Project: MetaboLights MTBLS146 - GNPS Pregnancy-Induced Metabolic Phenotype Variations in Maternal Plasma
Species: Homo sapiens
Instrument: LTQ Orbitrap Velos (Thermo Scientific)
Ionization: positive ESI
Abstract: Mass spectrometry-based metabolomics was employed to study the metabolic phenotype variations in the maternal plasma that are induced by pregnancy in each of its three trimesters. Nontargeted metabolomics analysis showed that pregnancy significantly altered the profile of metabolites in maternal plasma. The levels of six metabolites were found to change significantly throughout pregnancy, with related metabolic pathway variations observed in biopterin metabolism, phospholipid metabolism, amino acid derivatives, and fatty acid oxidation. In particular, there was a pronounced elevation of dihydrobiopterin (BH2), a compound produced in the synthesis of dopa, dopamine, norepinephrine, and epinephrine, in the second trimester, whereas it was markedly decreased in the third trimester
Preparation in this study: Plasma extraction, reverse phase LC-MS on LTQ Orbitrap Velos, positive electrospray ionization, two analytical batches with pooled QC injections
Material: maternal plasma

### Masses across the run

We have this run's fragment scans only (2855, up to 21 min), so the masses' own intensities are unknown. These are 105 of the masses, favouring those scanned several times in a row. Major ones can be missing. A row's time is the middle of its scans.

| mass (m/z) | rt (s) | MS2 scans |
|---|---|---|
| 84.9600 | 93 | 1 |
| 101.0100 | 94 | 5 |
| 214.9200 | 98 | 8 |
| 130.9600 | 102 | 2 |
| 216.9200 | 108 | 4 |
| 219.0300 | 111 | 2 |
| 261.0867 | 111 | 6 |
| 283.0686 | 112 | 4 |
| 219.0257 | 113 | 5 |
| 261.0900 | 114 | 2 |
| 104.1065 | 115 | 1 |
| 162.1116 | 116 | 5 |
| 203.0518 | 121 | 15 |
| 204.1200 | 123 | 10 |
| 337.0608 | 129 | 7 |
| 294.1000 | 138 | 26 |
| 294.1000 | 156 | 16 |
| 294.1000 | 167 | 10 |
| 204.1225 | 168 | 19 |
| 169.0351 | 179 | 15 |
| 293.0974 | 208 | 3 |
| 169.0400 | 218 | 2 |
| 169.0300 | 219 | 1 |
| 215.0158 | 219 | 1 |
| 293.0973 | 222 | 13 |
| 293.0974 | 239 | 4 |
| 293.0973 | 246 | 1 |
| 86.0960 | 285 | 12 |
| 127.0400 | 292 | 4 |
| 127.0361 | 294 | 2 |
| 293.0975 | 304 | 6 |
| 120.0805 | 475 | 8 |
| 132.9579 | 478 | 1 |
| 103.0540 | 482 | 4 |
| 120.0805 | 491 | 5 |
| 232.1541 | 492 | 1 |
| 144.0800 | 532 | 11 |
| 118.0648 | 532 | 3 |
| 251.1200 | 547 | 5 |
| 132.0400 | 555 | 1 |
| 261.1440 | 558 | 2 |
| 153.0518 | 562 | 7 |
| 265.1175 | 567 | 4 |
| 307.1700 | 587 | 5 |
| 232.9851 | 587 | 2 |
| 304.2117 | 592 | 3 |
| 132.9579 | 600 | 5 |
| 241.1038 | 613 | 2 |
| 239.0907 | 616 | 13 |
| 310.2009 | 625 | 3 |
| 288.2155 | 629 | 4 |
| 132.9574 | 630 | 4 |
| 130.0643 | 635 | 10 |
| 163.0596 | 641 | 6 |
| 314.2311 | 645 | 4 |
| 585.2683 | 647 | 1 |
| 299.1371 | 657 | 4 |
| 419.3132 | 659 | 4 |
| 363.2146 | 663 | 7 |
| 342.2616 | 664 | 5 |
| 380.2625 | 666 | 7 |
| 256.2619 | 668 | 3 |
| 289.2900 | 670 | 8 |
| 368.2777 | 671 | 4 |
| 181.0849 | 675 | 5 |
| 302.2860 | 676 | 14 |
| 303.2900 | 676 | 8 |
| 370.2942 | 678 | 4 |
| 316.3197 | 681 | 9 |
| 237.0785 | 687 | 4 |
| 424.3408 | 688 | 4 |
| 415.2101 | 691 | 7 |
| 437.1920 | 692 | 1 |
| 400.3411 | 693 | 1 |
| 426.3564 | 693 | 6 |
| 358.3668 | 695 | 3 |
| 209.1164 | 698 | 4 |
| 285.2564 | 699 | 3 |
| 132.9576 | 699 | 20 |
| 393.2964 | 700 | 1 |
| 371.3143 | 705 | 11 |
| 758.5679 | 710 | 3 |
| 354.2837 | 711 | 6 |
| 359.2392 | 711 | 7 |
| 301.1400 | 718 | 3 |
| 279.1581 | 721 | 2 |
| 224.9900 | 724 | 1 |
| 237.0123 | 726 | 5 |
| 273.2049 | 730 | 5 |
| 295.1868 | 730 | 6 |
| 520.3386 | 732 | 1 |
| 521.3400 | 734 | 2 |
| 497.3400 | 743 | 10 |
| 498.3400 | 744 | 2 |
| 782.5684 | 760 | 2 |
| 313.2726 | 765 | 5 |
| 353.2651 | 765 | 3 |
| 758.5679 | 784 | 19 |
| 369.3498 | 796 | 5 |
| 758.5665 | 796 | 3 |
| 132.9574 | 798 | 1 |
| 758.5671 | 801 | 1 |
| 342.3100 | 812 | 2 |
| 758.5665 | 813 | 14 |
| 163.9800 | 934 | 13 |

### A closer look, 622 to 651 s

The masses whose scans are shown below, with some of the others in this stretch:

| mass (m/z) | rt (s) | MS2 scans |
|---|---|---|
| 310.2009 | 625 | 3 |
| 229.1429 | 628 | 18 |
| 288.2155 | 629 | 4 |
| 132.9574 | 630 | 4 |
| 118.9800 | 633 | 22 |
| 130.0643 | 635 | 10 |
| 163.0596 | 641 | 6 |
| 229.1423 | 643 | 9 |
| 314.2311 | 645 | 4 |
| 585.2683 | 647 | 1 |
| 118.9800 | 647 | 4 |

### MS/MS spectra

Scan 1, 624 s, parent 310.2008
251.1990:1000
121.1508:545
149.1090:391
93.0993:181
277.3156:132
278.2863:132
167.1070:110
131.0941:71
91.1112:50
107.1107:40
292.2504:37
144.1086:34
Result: The ion is C15H29NNaO4+. This ion alone may not settle the call. Much of the strong signal is not assigned to this ion.

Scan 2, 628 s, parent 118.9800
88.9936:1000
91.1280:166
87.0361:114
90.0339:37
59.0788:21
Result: Likely inorganic or metal-containing ion. A better scan would help confirm this.

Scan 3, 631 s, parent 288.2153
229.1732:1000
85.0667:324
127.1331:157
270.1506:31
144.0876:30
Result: Tentative composition C15H30NO4+. A better scan would help confirm this. Much of the strong signal is not assigned to this ion.

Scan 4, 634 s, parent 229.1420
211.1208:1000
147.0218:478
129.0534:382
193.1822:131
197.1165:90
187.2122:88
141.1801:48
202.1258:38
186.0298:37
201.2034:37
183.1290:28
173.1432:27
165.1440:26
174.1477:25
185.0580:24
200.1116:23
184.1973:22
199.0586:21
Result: Tentative composition C12H21O4+. A better scan would help confirm this. Much of the strong signal is not assigned to this ion.

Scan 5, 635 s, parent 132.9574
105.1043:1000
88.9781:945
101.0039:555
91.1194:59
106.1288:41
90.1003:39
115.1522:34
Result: Likely inorganic or metal-containing ion. A better scan would help confirm this.

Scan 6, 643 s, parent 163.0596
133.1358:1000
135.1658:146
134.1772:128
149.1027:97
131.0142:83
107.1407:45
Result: Tentative composition C6H11O5+. A better scan would help confirm this. Much of the strong signal is not assigned to this ion.

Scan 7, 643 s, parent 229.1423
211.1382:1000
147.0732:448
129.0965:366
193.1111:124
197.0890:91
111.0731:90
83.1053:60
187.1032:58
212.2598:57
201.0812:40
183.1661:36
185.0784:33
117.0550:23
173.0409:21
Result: Tentative composition C12H21O4+. A better scan would help confirm this. Much of the strong signal is not assigned to this ion.

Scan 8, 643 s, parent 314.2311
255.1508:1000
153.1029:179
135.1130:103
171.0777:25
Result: Tentative composition C17H32NO4+. A better scan would help confirm this. Much of the strong signal is not assigned to this ion.

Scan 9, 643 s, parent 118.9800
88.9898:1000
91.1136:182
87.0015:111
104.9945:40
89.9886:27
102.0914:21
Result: Likely inorganic or metal-containing ion. A better scan would help confirm this.

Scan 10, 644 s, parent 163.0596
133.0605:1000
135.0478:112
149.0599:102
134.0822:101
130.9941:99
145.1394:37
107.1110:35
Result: Tentative composition C6H11O5+. A better scan would help confirm this. Much of the strong signal is not assigned to this ion.

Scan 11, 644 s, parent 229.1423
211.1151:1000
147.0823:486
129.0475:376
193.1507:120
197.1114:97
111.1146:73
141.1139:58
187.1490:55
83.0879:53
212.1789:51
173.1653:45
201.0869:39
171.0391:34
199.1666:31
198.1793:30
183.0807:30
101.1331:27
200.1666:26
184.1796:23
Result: Tentative composition C12H21O4+. A better scan would help confirm this. Much of the strong signal is not assigned to this ion.

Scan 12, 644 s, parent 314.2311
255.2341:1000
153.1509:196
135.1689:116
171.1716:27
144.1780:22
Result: Tentative composition C17H32NO4+. A better scan would help confirm this.
Peaks:
  255.2341 = C16H31O2+

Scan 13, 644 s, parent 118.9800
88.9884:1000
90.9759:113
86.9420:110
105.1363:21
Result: Likely inorganic or metal-containing ion. A better scan would help confirm this.

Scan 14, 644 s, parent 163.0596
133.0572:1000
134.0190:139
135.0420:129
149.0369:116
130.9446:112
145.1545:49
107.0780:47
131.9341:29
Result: Tentative composition C6H11O5+. A better scan would help confirm this. Much of the strong signal is not assigned to this ion.

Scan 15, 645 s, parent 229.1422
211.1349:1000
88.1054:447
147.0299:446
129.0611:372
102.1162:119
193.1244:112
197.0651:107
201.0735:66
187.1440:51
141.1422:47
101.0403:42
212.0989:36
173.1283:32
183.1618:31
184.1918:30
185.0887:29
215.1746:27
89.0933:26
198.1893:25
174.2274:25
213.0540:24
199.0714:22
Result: Tentative composition C12H21O4+. A better scan would help confirm this. Much of the strong signal is not assigned to this ion.

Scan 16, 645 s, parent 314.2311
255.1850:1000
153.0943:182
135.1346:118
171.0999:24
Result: Tentative composition C17H32NO4+. A better scan would help confirm this.

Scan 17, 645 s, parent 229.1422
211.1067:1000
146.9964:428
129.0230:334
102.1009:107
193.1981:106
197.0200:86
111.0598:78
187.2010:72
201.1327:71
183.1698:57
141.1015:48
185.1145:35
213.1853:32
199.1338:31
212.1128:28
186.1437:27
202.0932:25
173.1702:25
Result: Tentative composition C12H21O4+. A better scan would help confirm this. Much of the strong signal is not assigned to this ion.

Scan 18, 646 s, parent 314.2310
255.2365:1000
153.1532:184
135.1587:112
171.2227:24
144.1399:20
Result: Tentative composition C17H32NO4+. A better scan would help confirm this. Much of the strong signal is not assigned to this ion.

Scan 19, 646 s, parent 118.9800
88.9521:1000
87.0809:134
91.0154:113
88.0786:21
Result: Likely inorganic or metal-containing ion. A better scan would help confirm this.

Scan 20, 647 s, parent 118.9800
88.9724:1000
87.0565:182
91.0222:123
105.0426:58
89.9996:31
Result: Likely inorganic or metal-containing ion. A better scan would help confirm this.

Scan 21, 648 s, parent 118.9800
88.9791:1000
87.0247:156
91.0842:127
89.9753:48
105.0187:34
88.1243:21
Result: Likely inorganic or metal-containing ion. A better scan would help confirm this.

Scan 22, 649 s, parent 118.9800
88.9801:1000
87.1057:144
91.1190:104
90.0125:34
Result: Likely inorganic or metal-containing ion. A better scan would help confirm this.

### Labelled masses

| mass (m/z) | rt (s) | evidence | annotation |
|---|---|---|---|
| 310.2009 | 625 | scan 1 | probably C15H29NNaO4+ (the spectrum may be mixed) |
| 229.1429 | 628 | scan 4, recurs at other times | tentatively C12H21O4+ (the spectrum may be mixed) (perhaps background, or a peak's tail) |
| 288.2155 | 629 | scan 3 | tentatively C15H30NO4+ (the spectrum may be mixed) |
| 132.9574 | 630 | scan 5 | probably an inorganic or metal-containing ion |
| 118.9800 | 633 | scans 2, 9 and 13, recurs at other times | probably an inorganic or metal-containing ion (perhaps background, or a peak's tail) |
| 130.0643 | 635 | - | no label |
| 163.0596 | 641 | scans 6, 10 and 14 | tentatively C6H11O5+ (the spectrum may be mixed) |
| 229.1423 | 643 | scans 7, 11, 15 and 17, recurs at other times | tentatively C12H21O4+ (the spectrum may be mixed) (perhaps background, or a peak's tail) |
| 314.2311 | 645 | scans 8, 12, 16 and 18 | tentatively C17H32NO4+ (the spectrum may be mixed) |
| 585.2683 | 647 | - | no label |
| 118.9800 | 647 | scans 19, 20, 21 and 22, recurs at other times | probably an inorganic or metal-containing ion (perhaps background, or a peak's tail) |